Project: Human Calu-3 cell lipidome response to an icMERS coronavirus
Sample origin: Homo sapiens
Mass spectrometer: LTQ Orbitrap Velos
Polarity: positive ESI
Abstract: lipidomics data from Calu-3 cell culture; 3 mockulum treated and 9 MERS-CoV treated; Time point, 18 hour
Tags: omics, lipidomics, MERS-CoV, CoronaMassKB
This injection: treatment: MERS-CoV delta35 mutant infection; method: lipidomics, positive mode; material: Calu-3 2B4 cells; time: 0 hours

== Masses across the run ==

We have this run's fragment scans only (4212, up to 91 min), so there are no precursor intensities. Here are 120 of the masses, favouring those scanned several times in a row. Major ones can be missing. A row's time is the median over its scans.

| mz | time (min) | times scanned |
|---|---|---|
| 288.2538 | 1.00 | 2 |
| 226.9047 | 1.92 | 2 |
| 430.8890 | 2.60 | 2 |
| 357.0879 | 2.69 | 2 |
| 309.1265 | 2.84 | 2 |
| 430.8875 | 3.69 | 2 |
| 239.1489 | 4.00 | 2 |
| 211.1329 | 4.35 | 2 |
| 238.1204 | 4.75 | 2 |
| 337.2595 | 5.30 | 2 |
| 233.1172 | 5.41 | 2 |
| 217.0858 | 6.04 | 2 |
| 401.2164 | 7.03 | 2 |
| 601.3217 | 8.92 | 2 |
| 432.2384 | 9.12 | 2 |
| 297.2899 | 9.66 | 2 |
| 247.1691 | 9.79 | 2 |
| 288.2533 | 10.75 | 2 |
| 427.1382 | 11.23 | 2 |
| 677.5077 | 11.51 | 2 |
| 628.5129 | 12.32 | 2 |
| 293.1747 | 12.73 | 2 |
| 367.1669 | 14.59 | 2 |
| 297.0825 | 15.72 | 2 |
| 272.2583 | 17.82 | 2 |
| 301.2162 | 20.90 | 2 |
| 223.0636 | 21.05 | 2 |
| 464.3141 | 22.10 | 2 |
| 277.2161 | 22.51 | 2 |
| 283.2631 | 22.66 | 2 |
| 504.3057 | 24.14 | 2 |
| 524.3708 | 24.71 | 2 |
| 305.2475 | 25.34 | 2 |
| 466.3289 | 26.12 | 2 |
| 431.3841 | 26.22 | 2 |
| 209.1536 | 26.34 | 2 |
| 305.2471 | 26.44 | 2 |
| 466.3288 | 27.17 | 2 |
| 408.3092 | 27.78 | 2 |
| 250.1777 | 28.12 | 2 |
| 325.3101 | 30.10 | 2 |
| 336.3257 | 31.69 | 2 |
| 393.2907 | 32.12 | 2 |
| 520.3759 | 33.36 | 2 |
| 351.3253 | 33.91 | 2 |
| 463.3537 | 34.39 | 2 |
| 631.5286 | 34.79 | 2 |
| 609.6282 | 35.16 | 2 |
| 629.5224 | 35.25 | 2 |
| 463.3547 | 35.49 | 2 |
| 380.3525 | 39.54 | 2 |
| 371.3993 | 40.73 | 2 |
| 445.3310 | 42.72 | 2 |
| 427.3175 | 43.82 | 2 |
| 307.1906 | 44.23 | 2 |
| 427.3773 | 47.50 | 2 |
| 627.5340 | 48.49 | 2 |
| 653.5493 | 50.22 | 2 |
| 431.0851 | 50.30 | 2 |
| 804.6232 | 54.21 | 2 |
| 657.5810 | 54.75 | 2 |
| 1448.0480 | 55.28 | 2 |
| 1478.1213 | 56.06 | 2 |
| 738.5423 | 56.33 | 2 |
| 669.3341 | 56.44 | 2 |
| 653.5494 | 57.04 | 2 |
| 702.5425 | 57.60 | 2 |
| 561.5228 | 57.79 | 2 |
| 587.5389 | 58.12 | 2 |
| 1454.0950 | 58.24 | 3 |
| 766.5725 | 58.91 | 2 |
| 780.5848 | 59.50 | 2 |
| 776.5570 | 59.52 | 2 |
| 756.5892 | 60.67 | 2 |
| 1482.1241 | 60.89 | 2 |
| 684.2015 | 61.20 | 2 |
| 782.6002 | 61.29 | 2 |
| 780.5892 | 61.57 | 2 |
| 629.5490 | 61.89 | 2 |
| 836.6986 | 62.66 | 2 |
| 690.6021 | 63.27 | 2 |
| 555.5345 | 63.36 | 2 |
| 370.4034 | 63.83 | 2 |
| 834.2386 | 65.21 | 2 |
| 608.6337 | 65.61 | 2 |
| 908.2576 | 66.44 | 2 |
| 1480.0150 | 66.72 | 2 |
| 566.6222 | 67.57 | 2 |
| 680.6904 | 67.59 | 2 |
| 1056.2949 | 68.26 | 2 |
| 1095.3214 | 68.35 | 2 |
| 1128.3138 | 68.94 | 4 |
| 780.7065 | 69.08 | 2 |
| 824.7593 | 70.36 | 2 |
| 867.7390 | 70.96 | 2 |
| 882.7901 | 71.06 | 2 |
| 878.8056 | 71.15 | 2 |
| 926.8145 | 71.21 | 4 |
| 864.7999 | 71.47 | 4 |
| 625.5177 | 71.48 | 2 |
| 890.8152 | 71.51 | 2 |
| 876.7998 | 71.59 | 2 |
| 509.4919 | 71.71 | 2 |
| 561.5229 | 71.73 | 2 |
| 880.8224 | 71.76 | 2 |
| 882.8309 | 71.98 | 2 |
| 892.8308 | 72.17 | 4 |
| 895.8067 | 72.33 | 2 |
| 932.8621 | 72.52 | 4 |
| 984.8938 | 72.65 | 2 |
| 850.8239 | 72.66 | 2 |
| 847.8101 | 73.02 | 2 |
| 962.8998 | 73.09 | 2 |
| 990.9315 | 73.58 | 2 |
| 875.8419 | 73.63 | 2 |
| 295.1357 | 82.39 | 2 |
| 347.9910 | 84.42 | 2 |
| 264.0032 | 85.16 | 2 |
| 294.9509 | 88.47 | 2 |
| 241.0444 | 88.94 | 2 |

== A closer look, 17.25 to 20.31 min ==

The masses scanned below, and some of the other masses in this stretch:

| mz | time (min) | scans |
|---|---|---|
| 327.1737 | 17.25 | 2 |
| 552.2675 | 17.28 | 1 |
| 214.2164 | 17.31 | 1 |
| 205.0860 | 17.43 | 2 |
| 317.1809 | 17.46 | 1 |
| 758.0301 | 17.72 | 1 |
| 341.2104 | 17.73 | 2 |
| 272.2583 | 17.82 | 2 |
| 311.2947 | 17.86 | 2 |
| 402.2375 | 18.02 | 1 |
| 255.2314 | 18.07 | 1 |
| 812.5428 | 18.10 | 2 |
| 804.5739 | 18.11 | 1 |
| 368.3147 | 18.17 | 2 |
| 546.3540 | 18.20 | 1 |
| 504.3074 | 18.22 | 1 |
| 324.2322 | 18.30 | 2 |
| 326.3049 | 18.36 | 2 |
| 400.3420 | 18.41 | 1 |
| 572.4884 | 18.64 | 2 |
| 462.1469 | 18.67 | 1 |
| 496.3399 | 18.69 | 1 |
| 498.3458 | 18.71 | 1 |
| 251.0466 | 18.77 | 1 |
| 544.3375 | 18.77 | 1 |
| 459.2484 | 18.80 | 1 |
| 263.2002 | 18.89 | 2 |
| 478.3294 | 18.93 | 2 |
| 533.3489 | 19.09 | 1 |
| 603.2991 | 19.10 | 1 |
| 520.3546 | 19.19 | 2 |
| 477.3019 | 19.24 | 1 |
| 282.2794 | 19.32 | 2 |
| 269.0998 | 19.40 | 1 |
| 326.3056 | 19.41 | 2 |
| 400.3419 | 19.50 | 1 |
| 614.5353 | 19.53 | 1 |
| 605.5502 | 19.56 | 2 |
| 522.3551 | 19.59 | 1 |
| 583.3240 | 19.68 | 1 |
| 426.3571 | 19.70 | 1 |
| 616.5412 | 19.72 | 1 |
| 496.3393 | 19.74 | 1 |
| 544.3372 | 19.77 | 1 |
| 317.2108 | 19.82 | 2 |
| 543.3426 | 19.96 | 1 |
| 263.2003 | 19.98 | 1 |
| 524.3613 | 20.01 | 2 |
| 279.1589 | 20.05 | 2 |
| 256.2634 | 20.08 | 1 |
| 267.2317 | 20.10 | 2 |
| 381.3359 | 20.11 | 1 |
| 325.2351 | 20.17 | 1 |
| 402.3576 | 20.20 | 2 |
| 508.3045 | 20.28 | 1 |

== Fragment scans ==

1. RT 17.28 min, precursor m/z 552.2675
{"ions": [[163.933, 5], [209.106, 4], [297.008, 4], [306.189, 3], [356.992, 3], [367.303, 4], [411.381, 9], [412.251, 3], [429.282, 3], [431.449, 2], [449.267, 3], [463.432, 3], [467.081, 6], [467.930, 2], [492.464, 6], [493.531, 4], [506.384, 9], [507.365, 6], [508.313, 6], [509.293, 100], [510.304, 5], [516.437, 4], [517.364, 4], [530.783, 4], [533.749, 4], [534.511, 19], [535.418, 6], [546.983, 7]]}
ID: Best ion formula, uncertain: C26H44NNaO8P+. This scan alone may not settle the call.

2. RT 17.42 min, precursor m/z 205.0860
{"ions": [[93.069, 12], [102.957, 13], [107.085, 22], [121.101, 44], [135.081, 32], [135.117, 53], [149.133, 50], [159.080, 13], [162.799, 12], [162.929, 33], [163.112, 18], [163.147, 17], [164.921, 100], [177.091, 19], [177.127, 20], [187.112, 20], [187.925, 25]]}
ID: Best ion formula, uncertain: C12H13O3+. This spectrum alone may not be enough to confirm it.

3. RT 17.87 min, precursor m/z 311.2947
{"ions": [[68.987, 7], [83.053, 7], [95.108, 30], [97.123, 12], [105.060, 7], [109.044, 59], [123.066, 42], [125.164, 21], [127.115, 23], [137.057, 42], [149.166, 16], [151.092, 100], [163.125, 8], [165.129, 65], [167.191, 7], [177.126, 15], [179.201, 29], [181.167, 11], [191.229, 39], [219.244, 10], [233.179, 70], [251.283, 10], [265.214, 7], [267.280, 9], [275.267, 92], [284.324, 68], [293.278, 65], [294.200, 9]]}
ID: Best ion formula, uncertain: C20H39O2+. This scan alone may not settle the call. Some main peaks are unassigned, so the spectrum may be mixed.

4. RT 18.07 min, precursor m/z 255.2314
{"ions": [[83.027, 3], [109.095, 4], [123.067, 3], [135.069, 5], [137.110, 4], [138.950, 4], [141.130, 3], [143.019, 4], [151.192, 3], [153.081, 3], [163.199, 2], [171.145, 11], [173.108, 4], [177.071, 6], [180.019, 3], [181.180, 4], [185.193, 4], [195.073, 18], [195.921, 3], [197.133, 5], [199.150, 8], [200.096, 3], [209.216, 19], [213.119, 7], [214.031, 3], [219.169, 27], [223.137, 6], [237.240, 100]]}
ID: Best ion formula, uncertain: C16H31O2+. Some main peaks are unassigned, so the spectrum may be mixed.

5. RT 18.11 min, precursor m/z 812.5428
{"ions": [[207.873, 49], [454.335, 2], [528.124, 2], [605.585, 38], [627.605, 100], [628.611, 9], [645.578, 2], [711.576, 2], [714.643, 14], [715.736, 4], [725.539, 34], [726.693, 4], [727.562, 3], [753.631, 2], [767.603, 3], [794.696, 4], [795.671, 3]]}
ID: Best ion formula, uncertain: C44H79NO10P+.
Peaks:
- 605.585: C40H77O3+
- 627.605: C43H79O2+

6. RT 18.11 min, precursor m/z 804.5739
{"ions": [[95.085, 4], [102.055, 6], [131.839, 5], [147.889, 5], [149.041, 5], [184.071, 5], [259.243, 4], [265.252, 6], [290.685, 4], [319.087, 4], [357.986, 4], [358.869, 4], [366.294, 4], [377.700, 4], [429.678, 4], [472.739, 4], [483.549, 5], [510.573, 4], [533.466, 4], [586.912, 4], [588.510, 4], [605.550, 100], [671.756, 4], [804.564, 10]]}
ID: Ion formula C43H83NO10P+; adduct and structure open. Class: Glycerophospholipids.
Peaks:
- 95.085: C7H11+
- 102.055: C4H8NO2+
- 265.252: C18H33O+
- 588.510: C34H71NO4P+
- 605.550: C39H73O4+

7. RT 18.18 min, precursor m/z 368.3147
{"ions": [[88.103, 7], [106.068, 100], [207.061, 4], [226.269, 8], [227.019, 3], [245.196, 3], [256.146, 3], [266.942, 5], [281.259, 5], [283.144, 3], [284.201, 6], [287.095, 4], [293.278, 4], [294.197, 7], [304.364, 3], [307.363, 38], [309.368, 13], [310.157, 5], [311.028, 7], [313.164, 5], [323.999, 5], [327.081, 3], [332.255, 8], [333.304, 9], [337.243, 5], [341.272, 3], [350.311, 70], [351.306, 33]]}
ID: Best ion formula, uncertain: C22H42NO3+. This scan alone may not settle the call. Some main peaks are unassigned, so the spectrum may be mixed.

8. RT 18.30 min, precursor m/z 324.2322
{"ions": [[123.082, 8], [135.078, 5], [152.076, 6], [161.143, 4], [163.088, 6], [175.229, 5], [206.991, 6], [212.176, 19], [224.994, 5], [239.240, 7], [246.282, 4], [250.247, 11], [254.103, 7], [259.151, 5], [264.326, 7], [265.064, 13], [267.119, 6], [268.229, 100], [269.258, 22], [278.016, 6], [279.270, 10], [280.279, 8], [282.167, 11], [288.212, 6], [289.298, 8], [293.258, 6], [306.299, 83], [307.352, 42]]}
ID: Ion formula C22H30NO+; adduct and structure open. This scan alone may not settle the call. Some main peaks are unassigned, so the spectrum may be mixed.

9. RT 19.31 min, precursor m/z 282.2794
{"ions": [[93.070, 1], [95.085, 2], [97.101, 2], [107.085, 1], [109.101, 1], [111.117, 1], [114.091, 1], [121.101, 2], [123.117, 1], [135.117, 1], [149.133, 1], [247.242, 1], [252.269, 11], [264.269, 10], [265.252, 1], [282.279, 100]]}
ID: Ion formula C18H36NO+; adduct and structure open.
Peaks:
- 93.070: C7H9+
- 95.085: C7H11+
- 97.101: C7H13+
- 107.085: C8H11+
- 109.101: C8H13+
- 111.117: C8H15+
- 114.091: C6H12NO+
- 121.101: C9H13+
- 123.117: C9H15+
- 135.117: C10H15+
- 149.133: C11H17+
- 247.242: C18H31+
- 252.269: C17H34N+
- 264.269: C18H34N+
- 265.252: C18H33O+
- 282.279: C18H36NO+ (precursor)

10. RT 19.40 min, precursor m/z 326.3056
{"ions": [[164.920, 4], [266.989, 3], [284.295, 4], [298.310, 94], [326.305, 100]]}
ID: Ion formula C20H40NO2+; adduct and structure open.
Peaks:
- 284.295: C18H38NO+
- 298.310: C19H40NO+
- 326.305: C20H40NO2+ (precursor)

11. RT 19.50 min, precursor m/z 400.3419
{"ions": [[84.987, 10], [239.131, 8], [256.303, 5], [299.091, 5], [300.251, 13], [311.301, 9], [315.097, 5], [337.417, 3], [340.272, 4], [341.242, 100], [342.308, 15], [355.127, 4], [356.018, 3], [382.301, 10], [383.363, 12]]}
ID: Best ion formula, uncertain: C23H46NO4+.

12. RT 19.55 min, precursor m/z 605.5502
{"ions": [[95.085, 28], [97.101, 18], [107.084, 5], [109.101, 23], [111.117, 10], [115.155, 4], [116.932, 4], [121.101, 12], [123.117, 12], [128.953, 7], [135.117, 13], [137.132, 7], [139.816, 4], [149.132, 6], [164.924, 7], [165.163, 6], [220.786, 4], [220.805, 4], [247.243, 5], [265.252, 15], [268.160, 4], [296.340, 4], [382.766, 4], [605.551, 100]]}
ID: Ion C39H73O4+, likely [M+H-H2O]+ of C39H74O5; structure open. Class: Glycerolipids.
Peaks:
- 95.085: C7H11+
- 97.101: C7H13+
- 109.101: C8H13+
- 111.117: C8H15+
- 121.101: C9H13+
- 123.117: C9H15+
- 135.117: C10H15+
- 137.132: C10H17+
- 149.132: C11H17+
- 165.163: C12H21+
- 265.252: C18H33O+
- 605.551: C39H73O4+ (precursor)

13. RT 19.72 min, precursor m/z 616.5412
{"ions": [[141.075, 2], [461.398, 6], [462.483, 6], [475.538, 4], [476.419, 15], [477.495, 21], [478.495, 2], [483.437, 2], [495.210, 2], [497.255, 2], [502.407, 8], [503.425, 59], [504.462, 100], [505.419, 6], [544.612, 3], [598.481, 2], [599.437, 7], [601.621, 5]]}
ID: Best ion formula, uncertain: C36H72NO6+. What was isolated is the M+2 isotope of that ion.

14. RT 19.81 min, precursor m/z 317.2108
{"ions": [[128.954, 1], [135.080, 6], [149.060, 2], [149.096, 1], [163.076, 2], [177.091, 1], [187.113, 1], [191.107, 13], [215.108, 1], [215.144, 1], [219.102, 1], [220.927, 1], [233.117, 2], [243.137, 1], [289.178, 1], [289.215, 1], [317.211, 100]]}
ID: Ion formula C20H29O3+; adduct and structure open.
Peaks:
- 135.080: C9H11O+
- 149.060: C9H9O2+
- 149.096: C10H13O+
- 163.076: C10H11O2+
- 177.091: C11H13O2+
- 191.107: C12H15O2+
- 219.102: C13H15O3+
- 233.117: C14H17O3+
- 243.137: C16H19O2+
- 289.178: C18H25O3+
- 289.215: C19H29O2+
- 317.211: C20H29O3+ (precursor)

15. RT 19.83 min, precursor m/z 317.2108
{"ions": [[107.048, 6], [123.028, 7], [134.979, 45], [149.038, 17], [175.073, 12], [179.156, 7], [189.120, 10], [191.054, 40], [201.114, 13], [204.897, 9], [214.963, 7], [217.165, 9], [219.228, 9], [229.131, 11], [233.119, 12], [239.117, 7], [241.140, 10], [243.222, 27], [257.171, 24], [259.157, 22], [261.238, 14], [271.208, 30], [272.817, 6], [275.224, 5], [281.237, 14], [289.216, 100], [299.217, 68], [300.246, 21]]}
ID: Ion formula C20H29O3+; adduct and structure open.

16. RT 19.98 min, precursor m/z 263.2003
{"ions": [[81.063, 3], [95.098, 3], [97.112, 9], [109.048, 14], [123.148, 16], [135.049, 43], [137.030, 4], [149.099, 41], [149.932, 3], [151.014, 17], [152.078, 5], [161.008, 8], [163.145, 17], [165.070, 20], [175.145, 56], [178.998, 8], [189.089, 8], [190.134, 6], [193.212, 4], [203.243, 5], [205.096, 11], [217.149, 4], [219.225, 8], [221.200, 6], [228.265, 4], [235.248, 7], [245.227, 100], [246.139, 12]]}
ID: Ion formula C17H27O2+; adduct and structure open. This scan alone may not settle the call. Some main peaks are unassigned, so the spectrum may be mixed.

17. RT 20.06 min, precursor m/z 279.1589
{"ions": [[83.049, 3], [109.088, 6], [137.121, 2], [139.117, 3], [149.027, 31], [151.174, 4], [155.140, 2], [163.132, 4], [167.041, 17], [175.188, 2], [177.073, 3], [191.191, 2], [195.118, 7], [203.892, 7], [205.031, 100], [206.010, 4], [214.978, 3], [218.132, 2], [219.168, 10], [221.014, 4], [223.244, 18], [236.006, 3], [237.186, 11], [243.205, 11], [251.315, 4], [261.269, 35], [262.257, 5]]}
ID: Best ion formula, uncertain: C16H23O4+. This scan alone may not settle the call. Some main peaks are unassigned, so the spectrum may be mixed.

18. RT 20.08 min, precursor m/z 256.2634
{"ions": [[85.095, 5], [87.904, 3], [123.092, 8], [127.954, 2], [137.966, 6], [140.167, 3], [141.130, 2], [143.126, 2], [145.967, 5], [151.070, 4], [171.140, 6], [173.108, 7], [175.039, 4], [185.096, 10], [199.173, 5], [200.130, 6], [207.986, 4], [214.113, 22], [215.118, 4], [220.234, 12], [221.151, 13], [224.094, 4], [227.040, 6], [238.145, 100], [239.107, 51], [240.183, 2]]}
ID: Best ion formula, uncertain: C16H34NO+. This scan alone may not settle the call.

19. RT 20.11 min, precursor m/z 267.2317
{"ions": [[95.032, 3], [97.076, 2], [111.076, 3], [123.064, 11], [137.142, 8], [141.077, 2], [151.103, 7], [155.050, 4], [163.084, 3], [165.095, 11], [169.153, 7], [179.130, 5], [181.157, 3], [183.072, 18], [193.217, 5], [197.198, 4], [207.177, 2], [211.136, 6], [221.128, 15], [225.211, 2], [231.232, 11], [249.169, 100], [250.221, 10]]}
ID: Ion formula C17H31O2+; adduct and structure open. This scan alone may not settle the call. Some main peaks are unassigned, so the spectrum may be mixed.

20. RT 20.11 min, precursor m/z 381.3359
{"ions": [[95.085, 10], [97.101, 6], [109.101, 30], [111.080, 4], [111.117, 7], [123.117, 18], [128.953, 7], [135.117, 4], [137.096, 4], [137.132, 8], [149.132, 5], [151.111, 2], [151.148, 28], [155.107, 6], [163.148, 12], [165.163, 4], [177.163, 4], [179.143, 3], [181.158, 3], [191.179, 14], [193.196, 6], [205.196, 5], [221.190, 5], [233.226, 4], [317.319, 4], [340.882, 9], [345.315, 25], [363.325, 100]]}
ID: Ion C24H45O3+, likely [M+H]+ of C24H44O3; structure open.
Peaks:
- 95.085: C7H11+
- 97.101: C7H13+
- 109.101: C8H13+
- 111.117: C8H15+
- 123.117: C9H15+
- 135.117: C10H15+
- 137.132: C10H17+
- 149.132: C11H17+
- 151.148: C11H19+
- 155.107: C9H15O2+
- 163.148: C12H19+
- 191.179: C14H23+
- 193.196: C14H25+
- 205.196: C15H25+
- 221.190: C15H25O+
- 345.315: C24H41O+
- 363.325: C24H43O2+

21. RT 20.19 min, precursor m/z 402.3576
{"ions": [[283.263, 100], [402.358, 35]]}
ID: Ion formula C23H48NO4+; adduct and structure open.
Peaks:
- 283.263: C18H35O2+
- 402.358: C23H48NO4+ (precursor)

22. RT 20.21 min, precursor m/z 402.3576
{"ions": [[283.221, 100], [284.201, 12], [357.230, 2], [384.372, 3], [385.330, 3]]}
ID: Best ion formula, uncertain: C23H48NO4+. Some main peaks are unassigned, so the spectrum may be mixed.

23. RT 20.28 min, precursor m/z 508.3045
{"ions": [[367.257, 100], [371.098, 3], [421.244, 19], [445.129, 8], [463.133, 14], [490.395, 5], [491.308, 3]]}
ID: Best ion formula, uncertain: C24H47NO8P+. This scan alone may not settle the call.

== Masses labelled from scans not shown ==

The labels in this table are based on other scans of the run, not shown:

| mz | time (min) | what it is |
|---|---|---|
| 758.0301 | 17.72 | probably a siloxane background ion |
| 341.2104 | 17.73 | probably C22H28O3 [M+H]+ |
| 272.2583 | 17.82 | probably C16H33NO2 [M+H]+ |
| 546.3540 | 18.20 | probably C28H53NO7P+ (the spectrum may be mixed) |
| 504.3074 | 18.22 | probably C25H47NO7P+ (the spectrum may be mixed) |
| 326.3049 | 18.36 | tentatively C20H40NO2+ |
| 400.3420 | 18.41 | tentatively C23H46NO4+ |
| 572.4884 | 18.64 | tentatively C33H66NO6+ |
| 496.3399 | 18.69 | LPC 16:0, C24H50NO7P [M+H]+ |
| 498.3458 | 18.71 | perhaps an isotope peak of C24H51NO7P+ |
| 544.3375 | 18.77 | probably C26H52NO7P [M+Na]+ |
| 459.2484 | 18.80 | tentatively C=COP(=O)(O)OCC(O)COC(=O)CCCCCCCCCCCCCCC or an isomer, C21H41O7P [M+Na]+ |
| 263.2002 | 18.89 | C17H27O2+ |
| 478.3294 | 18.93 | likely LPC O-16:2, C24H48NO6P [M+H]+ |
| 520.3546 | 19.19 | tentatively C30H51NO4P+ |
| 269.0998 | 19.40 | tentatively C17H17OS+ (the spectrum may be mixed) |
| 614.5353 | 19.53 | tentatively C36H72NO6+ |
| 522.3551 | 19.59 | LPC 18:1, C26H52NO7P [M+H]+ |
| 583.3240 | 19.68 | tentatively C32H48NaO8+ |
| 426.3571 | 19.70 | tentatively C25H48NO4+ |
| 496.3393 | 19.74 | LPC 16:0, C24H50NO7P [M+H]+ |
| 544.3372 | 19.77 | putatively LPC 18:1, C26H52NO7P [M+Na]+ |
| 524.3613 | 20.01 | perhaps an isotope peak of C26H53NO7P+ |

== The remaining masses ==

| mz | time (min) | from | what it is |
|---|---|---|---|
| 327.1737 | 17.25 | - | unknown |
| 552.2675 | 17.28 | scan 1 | tentatively C26H44NNaO8P+ |
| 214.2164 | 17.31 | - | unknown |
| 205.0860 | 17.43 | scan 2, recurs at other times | tentatively C12H13O3+ (perhaps background, or a peak's tail) |
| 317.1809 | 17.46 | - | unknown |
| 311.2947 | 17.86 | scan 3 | tentatively C20H39O2+ (the spectrum may be mixed) |
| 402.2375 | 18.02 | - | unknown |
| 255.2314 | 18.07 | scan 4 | tentatively C16H31O2+ (the spectrum may be mixed) |
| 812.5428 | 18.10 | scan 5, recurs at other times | tentatively C44H79NO10P+ (perhaps background, or a peak's tail) |
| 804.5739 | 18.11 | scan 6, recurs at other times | C43H83NO10P+ (perhaps background, or a peak's tail) |
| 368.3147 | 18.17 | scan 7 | tentatively C22H42NO3+ (the spectrum may be mixed) |
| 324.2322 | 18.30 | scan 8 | probably C22H30NO+ (the spectrum may be mixed) |
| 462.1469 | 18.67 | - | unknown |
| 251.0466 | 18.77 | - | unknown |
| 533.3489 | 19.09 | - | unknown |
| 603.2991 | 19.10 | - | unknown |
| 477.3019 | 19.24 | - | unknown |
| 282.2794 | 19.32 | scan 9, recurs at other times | C18H36NO+ (perhaps background, or a peak's tail) |
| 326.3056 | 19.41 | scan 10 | C20H40NO2+ |
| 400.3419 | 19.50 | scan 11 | tentatively C23H46NO4+ |
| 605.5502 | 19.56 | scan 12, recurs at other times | probably C39H74O5 [M+H-H2O]+ (perhaps background, or a peak's tail) |
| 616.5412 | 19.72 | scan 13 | perhaps an isotope peak of C36H72NO6+ |
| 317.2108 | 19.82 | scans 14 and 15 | C20H29O3+ |
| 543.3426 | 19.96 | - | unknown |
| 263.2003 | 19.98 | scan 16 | probably C17H27O2+ (the spectrum may be mixed) |
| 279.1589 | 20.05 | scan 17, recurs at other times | tentatively C16H23O4+ (the spectrum may be mixed) (perhaps background, or a peak's tail) |
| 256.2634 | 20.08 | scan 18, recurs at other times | tentatively C16H34NO+ (perhaps background, or a peak's tail) |
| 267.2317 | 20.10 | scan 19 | probably C17H31O2+ (the spectrum may be mixed) |
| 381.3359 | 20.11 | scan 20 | probably C24H44O3 [M+H]+ |
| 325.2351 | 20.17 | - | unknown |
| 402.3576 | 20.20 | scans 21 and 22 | C23H48NO4+ |
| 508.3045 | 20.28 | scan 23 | tentatively C24H47NO8P+ |